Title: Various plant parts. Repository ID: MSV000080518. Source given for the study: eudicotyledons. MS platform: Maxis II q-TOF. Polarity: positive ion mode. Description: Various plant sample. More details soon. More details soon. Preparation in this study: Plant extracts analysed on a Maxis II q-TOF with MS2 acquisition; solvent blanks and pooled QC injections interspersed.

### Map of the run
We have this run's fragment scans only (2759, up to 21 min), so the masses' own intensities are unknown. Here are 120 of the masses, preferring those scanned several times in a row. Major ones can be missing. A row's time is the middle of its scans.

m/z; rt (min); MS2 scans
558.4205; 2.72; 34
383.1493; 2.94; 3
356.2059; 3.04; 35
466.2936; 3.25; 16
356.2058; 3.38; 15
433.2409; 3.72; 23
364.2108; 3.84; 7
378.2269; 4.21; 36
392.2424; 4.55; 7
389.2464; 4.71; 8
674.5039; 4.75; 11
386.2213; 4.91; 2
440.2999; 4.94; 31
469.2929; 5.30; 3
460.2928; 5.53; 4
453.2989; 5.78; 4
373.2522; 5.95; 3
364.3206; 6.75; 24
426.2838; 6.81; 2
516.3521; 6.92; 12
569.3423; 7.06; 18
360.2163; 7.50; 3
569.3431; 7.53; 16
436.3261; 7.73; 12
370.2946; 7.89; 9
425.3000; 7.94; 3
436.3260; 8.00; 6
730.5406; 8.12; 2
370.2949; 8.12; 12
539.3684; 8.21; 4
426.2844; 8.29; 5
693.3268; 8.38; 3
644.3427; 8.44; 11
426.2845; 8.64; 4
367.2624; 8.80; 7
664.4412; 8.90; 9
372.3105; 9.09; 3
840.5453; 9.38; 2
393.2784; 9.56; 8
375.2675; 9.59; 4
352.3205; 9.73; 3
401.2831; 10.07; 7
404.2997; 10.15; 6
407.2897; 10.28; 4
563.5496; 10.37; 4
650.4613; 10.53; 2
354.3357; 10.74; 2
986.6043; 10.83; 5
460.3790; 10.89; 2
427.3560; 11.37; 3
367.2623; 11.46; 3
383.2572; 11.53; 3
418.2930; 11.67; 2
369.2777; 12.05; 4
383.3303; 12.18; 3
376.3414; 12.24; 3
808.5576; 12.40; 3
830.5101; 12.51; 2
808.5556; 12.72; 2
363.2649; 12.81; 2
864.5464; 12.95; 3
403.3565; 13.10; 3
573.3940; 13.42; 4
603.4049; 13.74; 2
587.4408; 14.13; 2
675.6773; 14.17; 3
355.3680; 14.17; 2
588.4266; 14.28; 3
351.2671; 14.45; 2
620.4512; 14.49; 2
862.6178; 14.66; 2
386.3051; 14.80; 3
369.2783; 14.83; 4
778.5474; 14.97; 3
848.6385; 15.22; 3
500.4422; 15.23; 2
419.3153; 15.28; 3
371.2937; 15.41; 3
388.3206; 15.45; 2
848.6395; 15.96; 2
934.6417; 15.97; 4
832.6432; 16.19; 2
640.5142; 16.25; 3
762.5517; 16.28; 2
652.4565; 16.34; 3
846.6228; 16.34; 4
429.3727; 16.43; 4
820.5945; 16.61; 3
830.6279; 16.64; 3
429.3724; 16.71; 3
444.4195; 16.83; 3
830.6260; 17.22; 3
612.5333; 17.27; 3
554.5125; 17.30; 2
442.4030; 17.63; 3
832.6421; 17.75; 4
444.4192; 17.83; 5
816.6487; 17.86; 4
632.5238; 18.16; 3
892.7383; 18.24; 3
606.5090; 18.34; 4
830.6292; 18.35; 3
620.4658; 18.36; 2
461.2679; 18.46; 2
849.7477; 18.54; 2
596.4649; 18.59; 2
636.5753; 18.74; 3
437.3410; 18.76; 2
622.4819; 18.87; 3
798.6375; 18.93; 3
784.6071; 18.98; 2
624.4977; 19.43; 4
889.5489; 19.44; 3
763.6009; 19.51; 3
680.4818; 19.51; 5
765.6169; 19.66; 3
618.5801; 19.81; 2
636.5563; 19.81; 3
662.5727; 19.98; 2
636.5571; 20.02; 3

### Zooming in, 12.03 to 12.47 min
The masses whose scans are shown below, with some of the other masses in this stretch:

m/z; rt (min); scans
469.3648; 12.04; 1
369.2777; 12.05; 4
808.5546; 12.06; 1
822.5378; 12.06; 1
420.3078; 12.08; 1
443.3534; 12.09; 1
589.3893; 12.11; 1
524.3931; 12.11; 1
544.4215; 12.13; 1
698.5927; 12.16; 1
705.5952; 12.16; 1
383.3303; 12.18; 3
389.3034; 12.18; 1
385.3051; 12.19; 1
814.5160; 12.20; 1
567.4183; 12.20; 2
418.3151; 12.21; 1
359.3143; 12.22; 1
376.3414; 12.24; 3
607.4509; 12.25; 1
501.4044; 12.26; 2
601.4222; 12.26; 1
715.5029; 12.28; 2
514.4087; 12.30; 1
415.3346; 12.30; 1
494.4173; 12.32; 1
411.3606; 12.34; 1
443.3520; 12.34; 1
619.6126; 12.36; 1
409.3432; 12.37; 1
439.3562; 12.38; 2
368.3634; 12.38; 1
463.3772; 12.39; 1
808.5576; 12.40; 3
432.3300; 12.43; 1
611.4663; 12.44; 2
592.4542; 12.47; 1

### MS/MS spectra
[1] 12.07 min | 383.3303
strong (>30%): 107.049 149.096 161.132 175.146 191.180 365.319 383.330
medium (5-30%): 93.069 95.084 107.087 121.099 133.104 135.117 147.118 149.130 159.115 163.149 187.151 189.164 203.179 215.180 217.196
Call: The ion is C27H43O+. This scan alone may not settle the call.

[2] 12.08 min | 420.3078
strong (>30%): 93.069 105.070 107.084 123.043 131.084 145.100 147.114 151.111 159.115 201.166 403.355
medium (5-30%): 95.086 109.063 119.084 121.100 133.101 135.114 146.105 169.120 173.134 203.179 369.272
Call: Low-mass fragments fit 145.100 C11H13+, 123.043 C7H7O2+, 119.084 C9H11+, 105.070 C8H9+, 93.069 C7H9+.

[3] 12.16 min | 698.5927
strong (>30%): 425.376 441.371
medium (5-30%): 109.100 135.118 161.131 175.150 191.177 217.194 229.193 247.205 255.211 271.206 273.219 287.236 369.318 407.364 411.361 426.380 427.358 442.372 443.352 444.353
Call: Low-mass fragments fit 109.100 C8H13+.

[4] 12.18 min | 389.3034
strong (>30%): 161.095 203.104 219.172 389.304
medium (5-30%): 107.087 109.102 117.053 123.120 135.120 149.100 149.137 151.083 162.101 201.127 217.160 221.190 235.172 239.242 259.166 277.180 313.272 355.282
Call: Tentative composition C25H41O3+. This scan alone may not settle the call.

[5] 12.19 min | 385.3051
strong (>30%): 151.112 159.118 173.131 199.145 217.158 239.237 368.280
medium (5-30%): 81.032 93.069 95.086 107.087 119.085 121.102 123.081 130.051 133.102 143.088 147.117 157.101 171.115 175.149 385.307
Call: Low-mass fragments fit 157.101 C12H13+, 119.085 C9H11+, 93.069 C7H9+.

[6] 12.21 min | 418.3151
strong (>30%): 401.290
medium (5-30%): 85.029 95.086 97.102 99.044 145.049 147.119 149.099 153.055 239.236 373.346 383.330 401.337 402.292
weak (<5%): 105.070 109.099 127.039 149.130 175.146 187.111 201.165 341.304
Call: Low-mass fragments fit 153.055 C8H9O3+, 99.044 C5H7O2+, 95.086 C7H11+.

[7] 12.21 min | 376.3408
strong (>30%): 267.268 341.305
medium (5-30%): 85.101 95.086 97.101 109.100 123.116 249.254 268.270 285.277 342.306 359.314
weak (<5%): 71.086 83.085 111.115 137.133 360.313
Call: [M+NH4]+ of C21H42O4. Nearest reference: MG 18:0; the fit is partial. Class: monoacylglycerol.
Fragment ions: 71.086 = C5H11+; 83.085 = C6H11+; 85.101 = C6H13+; 95.086 = C7H11+; 97.101 = C7H13+; 109.100 = C8H13+; 137.133 = C10H17+; 267.268 = C18H35O+; 285.277 = C18H37O2+ (C3H9NO2 lost); 341.305 = C21H41O3+ (H2O + NH3 lost); 359.314 = C21H43O4+ (NH3 lost)

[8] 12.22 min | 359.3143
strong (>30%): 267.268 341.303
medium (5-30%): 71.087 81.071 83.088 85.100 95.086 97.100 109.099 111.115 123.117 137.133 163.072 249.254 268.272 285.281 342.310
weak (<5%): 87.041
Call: Comes out with scan 7, and together they fit one molecule, C21H42O4, as [M+NH4]+ there and [M+H]+ here. Tentatively the lipid MG 18:0 (C21H42O4, [M+H]+). Another ion of the same compound would help confirm this. (p = 0.53).
Fragment ions: 85.100 = C6H13+; 95.086 = C7H11+; 97.100 = C7H13+; 267.268 = C18H35O+ (C3H8O3 lost); 341.303 = C21H41O3+ (H2O lost)

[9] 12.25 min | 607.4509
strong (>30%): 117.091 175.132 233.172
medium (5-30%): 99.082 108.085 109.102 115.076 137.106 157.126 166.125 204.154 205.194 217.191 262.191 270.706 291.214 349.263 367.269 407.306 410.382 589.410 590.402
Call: Low-mass fragments fit 137.106 C8H13N2+, 117.091 C6H13O2+, 115.076 C6H11O2+.

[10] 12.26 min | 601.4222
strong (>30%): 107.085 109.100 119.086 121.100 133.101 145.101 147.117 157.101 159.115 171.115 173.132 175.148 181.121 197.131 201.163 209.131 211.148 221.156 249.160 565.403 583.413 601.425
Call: The ion is C40H57O4+. (p = 1.00).
Fragment ions: 107.085 = C8H11+; 119.086 = C9H11+; 145.101 = C11H13+; 157.101 = C12H13+; 171.115 = C13H15+; 181.121 = C11H17O2+; 197.131 = C15H17+; 201.163 = C15H21+; 209.131 = C16H17+; 211.148 = C16H19+; 565.403 = C40H53O2+ (2 H2O lost); 583.413 = C40H55O3+ (H2O lost); 601.425 = C40H57O4+ precursor

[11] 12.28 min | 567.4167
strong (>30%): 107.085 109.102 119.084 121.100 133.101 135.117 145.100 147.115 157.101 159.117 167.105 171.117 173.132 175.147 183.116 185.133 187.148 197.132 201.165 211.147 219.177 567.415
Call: Ion C40H55O2+, likely [M+H]+ of C40H54O2; structure open. (p = 0.81). Likely class: Prenol lipids.
Fragment ions: 107.085 = C8H11+; 109.102 = C8H13+; 145.100 = C11H13+; 157.101 = C12H13+; 159.117 = C12H15+; 167.105 = C10H15O2+; 171.117 = C13H15+; 183.116 = C14H15+; 185.133 = C14H17+; 187.148 = C14H19+; 197.132 = C15H17+; 211.147 = C16H19+; 567.415 = C40H55O2+ precursor

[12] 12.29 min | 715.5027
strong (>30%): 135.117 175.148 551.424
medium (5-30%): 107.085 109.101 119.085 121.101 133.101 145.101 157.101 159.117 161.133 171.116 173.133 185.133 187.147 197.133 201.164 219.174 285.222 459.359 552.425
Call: Low-mass fragments fit 171.116 C13H15+, 157.101 C12H13+, 145.101 C11H13+, 119.085 C9H11+, 109.101 C8H13+, 107.085 C8H11+.

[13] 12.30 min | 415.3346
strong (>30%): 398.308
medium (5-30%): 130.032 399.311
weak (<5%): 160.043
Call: Tentative composition C23H47N2O2S+. (p = 0.63).
Fragment ions: 130.032 = C5H8NOS+; 160.043 = C6H10NO2S+; 398.308 = C23H44NO2S+ (NH3 lost)
Chance of each structure for C23H43NO2S [M+NH4]+: CCCCCCCCC=CCCCCCCCCOC(=S)N1CCOCC1 (in silico) 0.12; none of these 0.88

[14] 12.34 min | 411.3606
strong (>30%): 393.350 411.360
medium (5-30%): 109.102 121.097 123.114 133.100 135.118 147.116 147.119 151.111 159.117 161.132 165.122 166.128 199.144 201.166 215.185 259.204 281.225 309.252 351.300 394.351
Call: The ion is C29H47O+.

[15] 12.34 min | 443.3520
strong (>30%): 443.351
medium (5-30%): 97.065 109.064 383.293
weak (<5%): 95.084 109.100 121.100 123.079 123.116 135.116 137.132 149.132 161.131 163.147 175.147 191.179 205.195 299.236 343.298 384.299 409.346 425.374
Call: Ion C29H47O3+, likely [M+H]+ of C29H46O3; structure open. (p = 0.85). Likely class: Steroids and steroid derivatives.
Fragment ions: 95.084 = C7H11+; 97.065 = C6H9O+; 109.064 = C7H9O+; 109.100 = C8H13+; 123.079 = C8H11O+; 137.132 = C10H17+; 163.147 = C12H19+; 191.179 = C14H23+; 205.195 = C15H25+; 299.236 = C21H31O+; 343.298 = C24H39O+; 383.293 = C26H39O2+ (C3H8O lost); 443.351 = C29H47O3+ precursor
Chance of each structure for C29H46O3 [M+H]+: C=CC(CCC(C)C1CCC2C3CCC4=CC(=O)CCC4(C)C3CCC12C)(OO)C(C)C 0.25; CC12CCC(=O)C=C1CCC1C2CCC2(C)C(CCCCCCCCCC(=O)O)CCC12 0.04; Testosterone decanoate, CCCCCCCCCC(=O)OC1CCC2C3CCC4=CC(=O)CCC4(C)C3CCC12C 0.04; CCC(CCC(C)C1CCC2C3CCC4=CC(=O)CCC4(C)C3CCC12C)C(C)C(=O)O 0.03; none of these 0.64

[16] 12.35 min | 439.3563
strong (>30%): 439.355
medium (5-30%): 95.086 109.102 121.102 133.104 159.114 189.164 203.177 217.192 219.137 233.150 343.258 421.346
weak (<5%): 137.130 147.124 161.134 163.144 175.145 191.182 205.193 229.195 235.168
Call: The ion is C30H47O2+.

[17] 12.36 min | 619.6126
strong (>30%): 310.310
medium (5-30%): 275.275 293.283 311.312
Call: The ion is C40H79N2O2+. (p = 0.95).
Fragment ions: 293.283 = C20H37O+; 310.310 = C20H40NO+

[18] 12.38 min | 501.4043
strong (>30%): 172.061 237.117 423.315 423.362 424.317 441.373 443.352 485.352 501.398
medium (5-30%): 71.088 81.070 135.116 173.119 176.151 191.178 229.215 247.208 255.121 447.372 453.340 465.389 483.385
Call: Losses from the precursor: 3 H2O to 447.372. Low-mass fragments fit 81.070 C6H9+.

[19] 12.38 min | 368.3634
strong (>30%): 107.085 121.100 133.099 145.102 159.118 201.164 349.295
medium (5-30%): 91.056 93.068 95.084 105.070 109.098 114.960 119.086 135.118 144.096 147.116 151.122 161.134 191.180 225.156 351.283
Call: Low-mass fragments fit 151.122 C9H15N2+, 107.085 C8H11+, 105.070 C8H9+.

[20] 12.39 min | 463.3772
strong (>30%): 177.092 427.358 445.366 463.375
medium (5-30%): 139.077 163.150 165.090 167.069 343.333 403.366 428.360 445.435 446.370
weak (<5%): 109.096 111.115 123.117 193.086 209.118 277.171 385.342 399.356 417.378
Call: Tentative composition C29H51O4+. Another ion of the same compound would help confirm this.

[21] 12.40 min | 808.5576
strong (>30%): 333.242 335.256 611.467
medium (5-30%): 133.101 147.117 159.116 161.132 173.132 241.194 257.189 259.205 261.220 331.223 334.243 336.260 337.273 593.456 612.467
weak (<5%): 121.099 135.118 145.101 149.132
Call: Low-mass fragments fit 159.116 C12H15+.

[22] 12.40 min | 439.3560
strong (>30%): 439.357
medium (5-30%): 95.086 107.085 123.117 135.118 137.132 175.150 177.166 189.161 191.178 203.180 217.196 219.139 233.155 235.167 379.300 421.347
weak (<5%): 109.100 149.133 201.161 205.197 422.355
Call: The ion is C30H47O2+.

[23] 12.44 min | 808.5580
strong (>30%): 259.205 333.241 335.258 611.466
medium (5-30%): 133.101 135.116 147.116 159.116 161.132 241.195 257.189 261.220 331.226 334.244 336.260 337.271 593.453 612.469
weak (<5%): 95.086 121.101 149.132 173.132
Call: Low-mass fragments fit 159.116 C12H15+.

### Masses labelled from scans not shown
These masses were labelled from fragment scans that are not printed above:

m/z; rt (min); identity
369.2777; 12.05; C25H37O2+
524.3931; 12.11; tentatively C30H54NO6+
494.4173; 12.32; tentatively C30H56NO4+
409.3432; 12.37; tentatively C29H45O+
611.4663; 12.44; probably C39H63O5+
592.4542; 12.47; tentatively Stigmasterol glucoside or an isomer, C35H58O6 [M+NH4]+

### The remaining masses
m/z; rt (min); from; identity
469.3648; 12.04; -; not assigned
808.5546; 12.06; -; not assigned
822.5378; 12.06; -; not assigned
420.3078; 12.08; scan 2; not assigned
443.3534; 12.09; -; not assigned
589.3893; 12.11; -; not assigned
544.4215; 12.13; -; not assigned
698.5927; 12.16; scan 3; not assigned
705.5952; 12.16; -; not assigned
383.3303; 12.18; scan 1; probably C27H43O+
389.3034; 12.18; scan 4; tentatively C25H41O3+
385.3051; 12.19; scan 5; not assigned
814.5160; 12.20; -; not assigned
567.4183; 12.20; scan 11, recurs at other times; probably C40H54O2 [M+H]+ (perhaps background, or a peak's tail)
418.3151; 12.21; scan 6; not assigned
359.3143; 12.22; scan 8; tentatively MG 18:0, C21H42O4 [M+H]+
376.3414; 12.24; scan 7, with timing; probably [M+NH4]+ of the molecule that gives 359.3143 (tentatively MG 18:0)
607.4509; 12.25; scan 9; not assigned
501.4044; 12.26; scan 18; not assigned
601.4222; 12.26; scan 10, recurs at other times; C40H57O4+ (perhaps background, or a peak's tail)
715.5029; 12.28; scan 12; not assigned
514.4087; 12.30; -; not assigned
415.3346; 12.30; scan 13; tentatively C23H47N2O2S+
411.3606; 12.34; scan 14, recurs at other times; probably C29H47O+ (perhaps background, or a peak's tail)
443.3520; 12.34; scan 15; probably C29H46O3 [M+H]+
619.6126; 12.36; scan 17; C40H79N2O2+
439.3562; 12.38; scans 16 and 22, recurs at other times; probably C30H47O2+ (perhaps background, or a peak's tail)
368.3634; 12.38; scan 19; not assigned
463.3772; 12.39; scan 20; tentatively C29H51O4+
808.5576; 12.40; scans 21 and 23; not assigned
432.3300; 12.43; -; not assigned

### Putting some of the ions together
- At 12.22 min, 2 masses probably come from one molecule, tentatively MG 18:0 (C21H42O4): 359.3143 [M+H]+ and 376.3414 [M+NH4]+.